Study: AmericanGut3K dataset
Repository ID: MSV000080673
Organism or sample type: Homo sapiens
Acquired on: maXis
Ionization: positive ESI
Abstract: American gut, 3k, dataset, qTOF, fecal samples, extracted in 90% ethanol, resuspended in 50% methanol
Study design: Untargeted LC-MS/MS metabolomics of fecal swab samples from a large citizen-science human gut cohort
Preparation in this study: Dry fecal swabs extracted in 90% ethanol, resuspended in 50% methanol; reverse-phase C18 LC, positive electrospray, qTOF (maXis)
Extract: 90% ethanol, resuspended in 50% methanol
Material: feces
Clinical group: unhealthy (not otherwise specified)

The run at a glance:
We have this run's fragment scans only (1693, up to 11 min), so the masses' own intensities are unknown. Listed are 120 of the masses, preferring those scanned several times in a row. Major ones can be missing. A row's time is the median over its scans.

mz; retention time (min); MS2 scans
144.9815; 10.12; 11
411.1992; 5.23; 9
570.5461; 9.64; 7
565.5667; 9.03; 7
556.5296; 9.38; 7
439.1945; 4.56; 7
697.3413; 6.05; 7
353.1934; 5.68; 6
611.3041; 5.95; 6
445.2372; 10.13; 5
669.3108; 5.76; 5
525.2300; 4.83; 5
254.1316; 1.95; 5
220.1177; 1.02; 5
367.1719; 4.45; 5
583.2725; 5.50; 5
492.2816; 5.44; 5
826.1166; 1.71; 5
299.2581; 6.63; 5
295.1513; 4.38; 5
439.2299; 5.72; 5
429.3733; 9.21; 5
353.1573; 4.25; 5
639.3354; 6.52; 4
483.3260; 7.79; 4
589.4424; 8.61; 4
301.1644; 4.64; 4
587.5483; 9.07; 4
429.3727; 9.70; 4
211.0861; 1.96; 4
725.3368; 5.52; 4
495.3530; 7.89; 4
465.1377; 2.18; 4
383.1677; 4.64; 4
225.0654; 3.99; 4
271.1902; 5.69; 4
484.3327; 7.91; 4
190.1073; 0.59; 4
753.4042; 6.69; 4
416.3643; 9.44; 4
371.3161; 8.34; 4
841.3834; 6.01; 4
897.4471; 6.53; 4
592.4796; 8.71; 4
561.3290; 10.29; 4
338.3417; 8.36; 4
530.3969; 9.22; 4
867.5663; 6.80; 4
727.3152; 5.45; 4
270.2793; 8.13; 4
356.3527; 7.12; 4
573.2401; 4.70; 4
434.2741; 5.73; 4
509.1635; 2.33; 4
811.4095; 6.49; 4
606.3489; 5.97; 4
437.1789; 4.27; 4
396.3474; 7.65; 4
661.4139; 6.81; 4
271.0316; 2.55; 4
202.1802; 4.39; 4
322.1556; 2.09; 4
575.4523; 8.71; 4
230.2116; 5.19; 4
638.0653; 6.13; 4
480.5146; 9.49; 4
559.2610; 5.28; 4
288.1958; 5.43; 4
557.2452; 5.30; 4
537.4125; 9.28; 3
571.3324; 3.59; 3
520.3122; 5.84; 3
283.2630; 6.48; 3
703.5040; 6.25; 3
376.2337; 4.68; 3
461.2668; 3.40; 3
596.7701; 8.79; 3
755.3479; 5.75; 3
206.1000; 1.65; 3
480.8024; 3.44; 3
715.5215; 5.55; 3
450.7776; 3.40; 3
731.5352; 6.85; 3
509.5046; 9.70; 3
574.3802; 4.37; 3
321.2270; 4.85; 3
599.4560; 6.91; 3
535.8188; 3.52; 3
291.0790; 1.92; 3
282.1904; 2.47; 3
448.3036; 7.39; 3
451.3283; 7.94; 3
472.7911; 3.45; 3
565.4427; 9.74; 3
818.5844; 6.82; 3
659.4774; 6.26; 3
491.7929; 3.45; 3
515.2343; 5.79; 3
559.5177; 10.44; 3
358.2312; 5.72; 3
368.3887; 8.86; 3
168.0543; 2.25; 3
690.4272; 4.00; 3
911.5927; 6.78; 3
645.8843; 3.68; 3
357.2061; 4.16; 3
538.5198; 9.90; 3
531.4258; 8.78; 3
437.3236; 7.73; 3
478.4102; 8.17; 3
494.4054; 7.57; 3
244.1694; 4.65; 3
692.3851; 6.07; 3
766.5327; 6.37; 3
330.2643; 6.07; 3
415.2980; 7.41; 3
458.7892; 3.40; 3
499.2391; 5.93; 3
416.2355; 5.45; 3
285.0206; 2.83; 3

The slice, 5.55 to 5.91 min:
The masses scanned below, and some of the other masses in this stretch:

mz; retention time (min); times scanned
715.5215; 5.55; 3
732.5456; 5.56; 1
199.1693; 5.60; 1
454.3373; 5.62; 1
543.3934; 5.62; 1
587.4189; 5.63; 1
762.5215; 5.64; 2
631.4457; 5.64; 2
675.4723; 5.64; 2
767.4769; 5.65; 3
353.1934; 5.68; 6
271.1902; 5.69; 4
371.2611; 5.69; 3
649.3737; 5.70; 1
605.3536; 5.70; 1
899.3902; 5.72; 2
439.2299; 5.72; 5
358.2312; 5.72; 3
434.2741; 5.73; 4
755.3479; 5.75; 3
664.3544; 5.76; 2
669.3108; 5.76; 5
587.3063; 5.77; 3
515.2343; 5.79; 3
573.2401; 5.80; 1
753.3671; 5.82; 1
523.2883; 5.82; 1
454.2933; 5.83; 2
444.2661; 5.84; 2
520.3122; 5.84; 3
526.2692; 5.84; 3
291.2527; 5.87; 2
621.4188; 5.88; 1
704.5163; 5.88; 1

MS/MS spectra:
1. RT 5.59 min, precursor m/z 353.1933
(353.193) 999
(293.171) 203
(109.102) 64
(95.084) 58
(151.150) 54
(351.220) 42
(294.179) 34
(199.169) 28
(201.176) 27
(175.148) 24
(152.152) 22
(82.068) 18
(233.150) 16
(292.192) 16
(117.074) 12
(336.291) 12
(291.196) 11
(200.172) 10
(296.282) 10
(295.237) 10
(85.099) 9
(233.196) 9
Best ion formula, uncertain: C17H30NaO6+. A better scan would help confirm this. (p = 0.85).
Peak assignments: 109.102 C8H13+; 175.148 C13H19+; 199.169 C12H23O2+; 233.150 C13H22NaO2+; 293.171 C15H26NaO4+ (C2H4O2 lost); 353.193 precursor

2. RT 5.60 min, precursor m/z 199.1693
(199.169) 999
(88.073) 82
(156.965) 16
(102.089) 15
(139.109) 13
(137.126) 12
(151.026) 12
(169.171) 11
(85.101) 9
C12H23O2+; most likely C12H22O2 as [M+H]+. No structure assigned.

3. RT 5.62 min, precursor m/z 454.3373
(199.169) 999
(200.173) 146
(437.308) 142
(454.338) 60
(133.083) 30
[M+NH4]+ of C22H44O8, probably CCCCCCCCCC(=O)OCCOCCOCCOCCOCCOCCO. (p = 0.77). Likely class: Fatty Acyls.
Peak assignments: 199.169 C12H23O2+ from *CCOC(=O)CCCCCCCCC; 437.308 C22H45O8+ (NH3 lost); 454.338 precursor
Structure candidates for C22H44O8 [M+NH4]+, most likely first: CCCCCCCCCC(=O)OCCOCCOCCOCCOCCOCCO 77%; none of these 23%

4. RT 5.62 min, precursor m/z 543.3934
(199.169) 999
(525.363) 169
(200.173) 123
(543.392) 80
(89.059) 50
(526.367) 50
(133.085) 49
Best ion formula, uncertain: C36H51N2O2+. This ion alone may not settle the call. (p = 0.54).
Peak assignments: 199.169 C12H23O2+; 543.392 precursor

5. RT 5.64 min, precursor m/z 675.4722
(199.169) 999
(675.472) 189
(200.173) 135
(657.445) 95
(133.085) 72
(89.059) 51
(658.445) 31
Tentatively CCCCCCCCCC(=O)OCCOCCOCCOCCOCCOCCOCCOCCOCCOCCOCCO (C32H64O13, [M+NH4]+). (p = 0.65) Likely class: Fatty Acyls. What was isolated is the M+1 isotope of that ion.

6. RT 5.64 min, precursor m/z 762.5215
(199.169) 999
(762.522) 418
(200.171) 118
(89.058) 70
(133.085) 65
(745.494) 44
[M+NH4]+ of C36H72O15, probably CCCCCCCCCC(=O)OCCOCCOCCOCCOCCOCCOCCOCCOCCOCCOCCOCCOCCO. (p = 0.73).
Peak assignments: 133.085 C6H13O3+ from *CCOCCOCCO; 199.169 C12H23O2+ from *CCOC(=O)CCCCCCCCC; 745.494 C36H73O15+ (NH3 lost); 762.522 precursor
Structure candidates for C36H72O15 [M+NH4]+, most likely first: CCCCCCCCCC(=O)OCCOCCOCCOCCOCCOCCOCCOCCOCCOCCOCCOCCOCCO 73%; none of these 27%

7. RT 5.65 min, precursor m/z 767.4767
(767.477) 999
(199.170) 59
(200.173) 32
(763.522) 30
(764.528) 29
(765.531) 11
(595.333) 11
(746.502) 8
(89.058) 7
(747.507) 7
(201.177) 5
Elutes with scan 6, and the two masses fit one molecule, C36H72O15, as [M+NH4]+ there and [M+Na]+ here. Tentatively CCCCCCCCCC(=O)OCCOCCOCCOCCOCCOCCOCCOCCOCCOCCOCCOCCOCCO (C36H72O15, [M+Na]+).

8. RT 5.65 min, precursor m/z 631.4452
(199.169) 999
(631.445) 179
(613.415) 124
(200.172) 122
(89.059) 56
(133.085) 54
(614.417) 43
By mass alone: 89.059 C4H9O2+. Tentative formulas, best first: C40H59N2O4+, score 0.45. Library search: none.

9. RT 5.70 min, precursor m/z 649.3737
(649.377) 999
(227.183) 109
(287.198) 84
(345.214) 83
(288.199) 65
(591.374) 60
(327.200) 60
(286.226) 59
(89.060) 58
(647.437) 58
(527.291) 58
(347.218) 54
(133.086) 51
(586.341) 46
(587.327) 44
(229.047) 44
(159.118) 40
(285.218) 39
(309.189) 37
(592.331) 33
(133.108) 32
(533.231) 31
Best ion formula, uncertain: C30H58NaO13+. A better scan would help confirm this.

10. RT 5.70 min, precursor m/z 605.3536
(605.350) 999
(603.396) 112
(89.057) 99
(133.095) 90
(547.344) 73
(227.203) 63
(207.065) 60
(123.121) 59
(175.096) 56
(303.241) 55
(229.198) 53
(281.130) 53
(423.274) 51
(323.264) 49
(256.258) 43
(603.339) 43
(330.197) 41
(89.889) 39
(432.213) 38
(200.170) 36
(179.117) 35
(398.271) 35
Best ion formula, uncertain: C28H54NaO12+. A better scan would help confirm this.

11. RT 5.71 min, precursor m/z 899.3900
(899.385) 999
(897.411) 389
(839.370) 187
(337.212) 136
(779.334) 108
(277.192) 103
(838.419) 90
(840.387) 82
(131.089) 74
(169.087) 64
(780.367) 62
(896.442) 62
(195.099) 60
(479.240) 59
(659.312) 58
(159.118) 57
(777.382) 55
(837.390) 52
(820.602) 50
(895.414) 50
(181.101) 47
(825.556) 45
Best ion formula, uncertain: C41H64NaO20+. A better scan would help confirm this.

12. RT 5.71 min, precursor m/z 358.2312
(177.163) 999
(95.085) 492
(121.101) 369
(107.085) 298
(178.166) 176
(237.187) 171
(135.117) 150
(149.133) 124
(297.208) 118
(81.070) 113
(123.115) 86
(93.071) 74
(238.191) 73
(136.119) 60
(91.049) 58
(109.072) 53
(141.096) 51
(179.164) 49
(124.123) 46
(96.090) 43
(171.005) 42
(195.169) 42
By mass alone: 149.133 C11H17+, 135.117 C10H15+, 121.101 C9H13+, 107.085 C8H11+, 95.085 C7H11+, 81.070 C6H9+. Formula: undetermined. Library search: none.

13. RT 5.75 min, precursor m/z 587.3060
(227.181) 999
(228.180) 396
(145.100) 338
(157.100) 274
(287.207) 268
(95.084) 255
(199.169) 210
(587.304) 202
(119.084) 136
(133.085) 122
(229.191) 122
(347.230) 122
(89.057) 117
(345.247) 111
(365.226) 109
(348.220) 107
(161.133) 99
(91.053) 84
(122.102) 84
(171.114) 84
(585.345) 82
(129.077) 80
Best ion formula, uncertain: C29H47O12+. A better scan would help confirm this.

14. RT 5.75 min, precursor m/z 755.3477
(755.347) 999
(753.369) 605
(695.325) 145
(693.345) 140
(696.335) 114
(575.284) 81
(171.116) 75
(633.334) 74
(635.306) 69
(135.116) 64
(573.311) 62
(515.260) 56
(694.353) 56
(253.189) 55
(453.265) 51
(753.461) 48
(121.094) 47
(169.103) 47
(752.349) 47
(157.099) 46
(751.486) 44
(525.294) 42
Best ion formula, uncertain: C35H56NaO16+. This ion alone may not settle the call. (p = 0.65).
Peak assignments: 135.116 C10H15+; 171.116 C13H15+; 515.260 C27H40NaO8+; 573.311 C25H49O14+; 575.284 C29H44NaO10+; 633.334 C27H53O16+; 635.306 C33H47O12+; 693.345 C34H54NaO13+ (CH2O3 lost); 755.347 precursor

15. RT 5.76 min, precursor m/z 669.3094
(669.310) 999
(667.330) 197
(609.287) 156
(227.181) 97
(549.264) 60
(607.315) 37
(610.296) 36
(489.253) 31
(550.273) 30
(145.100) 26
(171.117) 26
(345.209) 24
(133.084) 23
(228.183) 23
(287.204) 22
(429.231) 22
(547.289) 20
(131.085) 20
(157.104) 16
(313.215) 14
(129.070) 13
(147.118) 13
Best ion formula, uncertain: C31H50NaO14+.

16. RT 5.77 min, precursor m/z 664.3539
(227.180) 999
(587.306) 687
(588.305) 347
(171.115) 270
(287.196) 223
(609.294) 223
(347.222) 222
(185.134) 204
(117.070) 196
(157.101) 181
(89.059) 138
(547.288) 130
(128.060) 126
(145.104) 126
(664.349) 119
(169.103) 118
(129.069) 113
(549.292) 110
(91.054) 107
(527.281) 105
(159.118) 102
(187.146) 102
Best ion formula, uncertain: C31H54NO14+. This ion alone may not settle the call. (p = 0.81).
Peak assignments: 89.059 C4H9O2+; 91.054 C7H7+; 117.070 C9H9+; 129.069 C10H9+; 157.101 C12H13+; 171.115 C13H15+; 187.146 C14H19+; 347.222 C21H31O4+; 527.281 C27H43O10+; 547.288 C30H43O9+; 587.306 C29H47O12+ (C2H7NO2 lost); 609.294 C27H47NO14+•; 664.349 precursor

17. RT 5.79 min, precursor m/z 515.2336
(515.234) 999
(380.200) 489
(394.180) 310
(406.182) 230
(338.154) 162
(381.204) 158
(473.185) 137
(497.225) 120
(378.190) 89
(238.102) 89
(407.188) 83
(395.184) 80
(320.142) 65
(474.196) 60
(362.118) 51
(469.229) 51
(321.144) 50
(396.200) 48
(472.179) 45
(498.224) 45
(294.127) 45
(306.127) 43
C31H32FN2O4+; most likely C31H31FN2O4 as [M+H]+. No structure assigned. A better scan would help confirm this. (p = 0.77).
Peak assignments: 238.102 C16H13FN+; 362.118 C22H17FNO3+; 406.182 C25H25FNO3+; 469.229 C30H30FN2O2+ (CH2O2 lost); 473.185 C28H26FN2O4+ (C3H6 lost); 474.196 C28H27FN2O4+•; 497.225 C31H30FN2O3+ (H2O lost); 515.234 precursor
Structure candidates for C31H31FN2O4 [M+H]+, most likely first: CC(C)c1c(C(=O)Nc2ccc(O)cc2)c(-c2ccccc2)c(-c2ccc(F)cc2)n1CCCCC(=O)O (in silico) 12%; none of these 88%

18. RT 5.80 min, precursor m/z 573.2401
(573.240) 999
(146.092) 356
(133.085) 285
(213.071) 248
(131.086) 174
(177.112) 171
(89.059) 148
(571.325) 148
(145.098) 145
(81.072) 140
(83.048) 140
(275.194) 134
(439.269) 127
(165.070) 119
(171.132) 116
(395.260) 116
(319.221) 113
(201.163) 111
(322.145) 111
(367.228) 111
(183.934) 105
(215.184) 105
By mass alone: 131.086 C10H11+, 89.059 C4H9O2+. Possible markers: 89.059 (polyethylene glycol unit). Formula: undetermined. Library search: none.

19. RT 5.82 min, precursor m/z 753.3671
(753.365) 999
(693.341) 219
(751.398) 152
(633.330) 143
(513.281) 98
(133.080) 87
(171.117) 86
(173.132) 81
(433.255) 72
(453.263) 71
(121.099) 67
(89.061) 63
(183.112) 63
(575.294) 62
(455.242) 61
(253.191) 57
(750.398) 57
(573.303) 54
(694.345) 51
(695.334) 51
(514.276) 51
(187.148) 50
Best ion formula, uncertain: C36H58NaO15+.

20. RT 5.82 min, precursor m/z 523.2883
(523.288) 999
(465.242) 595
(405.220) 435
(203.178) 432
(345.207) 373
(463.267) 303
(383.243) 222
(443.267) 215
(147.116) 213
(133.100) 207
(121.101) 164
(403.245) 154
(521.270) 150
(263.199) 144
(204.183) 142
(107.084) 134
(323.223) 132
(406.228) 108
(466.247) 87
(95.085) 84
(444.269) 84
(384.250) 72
C26H44NaO9+; most likely C26H44O9 as [M+Na]+. No structure assigned. (p = 0.84).
Peak assignments: 95.085 C7H11+; 107.084 C8H11+; 121.101 C9H13+; 133.100 C10H13+; 147.116 C11H15+; 203.178 C15H23+; 263.199 C17H27O2+; 383.243 C21H35O6+; 384.250 C21H36O6+•; 465.242 C23H38NaO8+ (C3H6O lost); 523.288 precursor

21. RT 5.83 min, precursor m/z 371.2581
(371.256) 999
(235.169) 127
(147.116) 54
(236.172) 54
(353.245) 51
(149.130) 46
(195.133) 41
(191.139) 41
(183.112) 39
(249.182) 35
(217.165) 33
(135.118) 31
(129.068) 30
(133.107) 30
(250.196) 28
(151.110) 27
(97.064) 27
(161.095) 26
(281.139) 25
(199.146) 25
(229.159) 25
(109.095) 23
The ion is C24H35O3+.

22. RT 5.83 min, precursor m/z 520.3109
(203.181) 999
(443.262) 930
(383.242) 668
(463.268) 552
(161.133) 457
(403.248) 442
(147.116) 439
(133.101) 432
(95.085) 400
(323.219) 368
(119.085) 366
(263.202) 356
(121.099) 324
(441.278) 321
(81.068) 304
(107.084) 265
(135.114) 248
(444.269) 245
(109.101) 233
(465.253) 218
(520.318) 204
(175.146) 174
The ion is C25H46NO10+. A better scan would help confirm this.

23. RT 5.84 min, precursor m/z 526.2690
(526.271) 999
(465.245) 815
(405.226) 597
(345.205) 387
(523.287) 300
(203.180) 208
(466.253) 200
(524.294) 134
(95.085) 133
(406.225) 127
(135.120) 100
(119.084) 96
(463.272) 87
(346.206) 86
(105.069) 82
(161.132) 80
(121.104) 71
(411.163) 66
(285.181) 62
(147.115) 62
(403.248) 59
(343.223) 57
By mass alone: 161.132 C12H17+, 95.085 C7H11+. Formula: undetermined. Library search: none.

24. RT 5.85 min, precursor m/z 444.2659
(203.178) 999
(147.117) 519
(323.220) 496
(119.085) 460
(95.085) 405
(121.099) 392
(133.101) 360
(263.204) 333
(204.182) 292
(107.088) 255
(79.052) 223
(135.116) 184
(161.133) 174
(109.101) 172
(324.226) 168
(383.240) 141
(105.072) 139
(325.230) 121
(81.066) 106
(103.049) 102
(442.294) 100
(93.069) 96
By mass alone: 161.133 C12H17+, 147.117 C11H15+, 135.116 C10H15+, 133.101 C10H13+, 119.085 C9H11+, 109.101 C8H13+, 103.049 C3H7N2O2+, 95.085 C7H11+. Formula: undetermined. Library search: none.

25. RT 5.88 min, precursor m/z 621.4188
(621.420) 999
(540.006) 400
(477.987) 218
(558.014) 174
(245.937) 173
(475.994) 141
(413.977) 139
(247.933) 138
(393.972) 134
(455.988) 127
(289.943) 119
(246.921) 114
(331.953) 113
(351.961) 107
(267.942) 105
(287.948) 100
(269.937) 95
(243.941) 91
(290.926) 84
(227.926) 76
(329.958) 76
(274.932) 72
Best ion formula, uncertain: C30H62NaO11+. This ion alone may not settle the call. Much of the strong signal is not assigned to this ion.

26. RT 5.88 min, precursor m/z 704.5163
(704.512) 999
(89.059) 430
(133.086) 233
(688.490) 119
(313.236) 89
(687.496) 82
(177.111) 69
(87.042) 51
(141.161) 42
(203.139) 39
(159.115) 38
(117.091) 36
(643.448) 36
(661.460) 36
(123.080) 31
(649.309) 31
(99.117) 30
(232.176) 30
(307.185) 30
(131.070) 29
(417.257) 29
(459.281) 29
Best ion formula, uncertain: C34H74NO13+. (p = 0.65).
Peak assignments: 89.059 C4H9O2+; 99.117 C7H15+; 117.091 C6H13O2+; 123.080 C8H11O+; 131.070 C6H11O3+; 133.086 C6H13O3+; 177.111 C8H17O4+; 313.236 C18H33O4+; 459.281 C20H43O11+; 704.512 precursor
Structure candidates for C34H70O13 [M+NH4]+, most likely first: CCCCCCCCCCOCCOCCOCCOCCOCCOCCOCCOCCOCCOCCOCCOCCO 17%; none of these 83%

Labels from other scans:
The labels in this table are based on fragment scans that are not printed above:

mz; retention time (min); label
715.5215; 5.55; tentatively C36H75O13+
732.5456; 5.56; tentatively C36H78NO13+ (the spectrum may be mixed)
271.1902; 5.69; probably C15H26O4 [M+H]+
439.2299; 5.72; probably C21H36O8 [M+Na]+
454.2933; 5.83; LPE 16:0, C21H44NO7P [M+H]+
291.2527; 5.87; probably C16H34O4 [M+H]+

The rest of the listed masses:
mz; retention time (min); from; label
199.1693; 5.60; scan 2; probably C12H22O2 [M+H]+
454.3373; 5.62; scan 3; likely CCCCCCCCCC(=O)OCCOCCOCCOCCOCCOCCO, C22H44O8 [M+NH4]+, usually a lab contaminant
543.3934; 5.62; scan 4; tentatively C36H51N2O2+
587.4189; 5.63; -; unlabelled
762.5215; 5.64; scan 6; likely CCCCCCCCCC(=O)OCCOCCOCCOCCOCCOCCOCCOCCOCCOCCOCCOCCOCCO, C36H72O15 [M+NH4]+, usually a lab contaminant
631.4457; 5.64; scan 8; unlabelled
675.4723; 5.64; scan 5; perhaps an isotope peak of C32H68NO13+
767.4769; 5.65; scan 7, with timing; probably [M+Na]+ of the molecule that gives 762.5215 (C36H72O15), usually a lab contaminant
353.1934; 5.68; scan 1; tentatively C17H30NaO6+
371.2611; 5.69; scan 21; probably C24H35O3+
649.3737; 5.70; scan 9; tentatively C30H58NaO13+
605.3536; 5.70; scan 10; tentatively C28H54NaO12+
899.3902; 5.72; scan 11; tentatively C41H64NaO20+
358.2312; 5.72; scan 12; unlabelled
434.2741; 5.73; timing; probably [M+NH4]+ of the molecule that gives 439.2299 (C21H36O8)
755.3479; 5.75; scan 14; tentatively C35H56NaO16+
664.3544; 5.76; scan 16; tentatively C31H54NO14+
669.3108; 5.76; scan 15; tentatively C31H50NaO14+
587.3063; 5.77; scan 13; tentatively C29H47O12+
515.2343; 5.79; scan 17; probably C31H31FN2O4 [M+H]+
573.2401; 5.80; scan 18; unlabelled
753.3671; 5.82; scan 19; tentatively C36H58NaO15+
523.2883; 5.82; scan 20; probably C26H44O9 [M+Na]+
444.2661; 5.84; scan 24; unlabelled
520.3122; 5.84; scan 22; probably C25H46NO10+
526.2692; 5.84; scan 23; unlabelled
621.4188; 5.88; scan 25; tentatively C30H62NaO11+ (the spectrum may be mixed)
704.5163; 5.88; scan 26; tentatively C34H74NO13+

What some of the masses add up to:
- At 5.64 min, 2 masses probably come from one molecule, likely CCCCCCCCCC(=O)OCCOCCOCCOCCOCCOCCOCCOCCOCCOCCOCCOCCOCCO (C36H72O15), usually a lab contaminant: 762.5215 [M+NH4]+ and 767.4769 [M+Na]+.
- At 5.72 min, 2 masses probably come from one molecule, C21H36O8: 439.2299 [M+Na]+ and 434.2741 [M+NH4]+.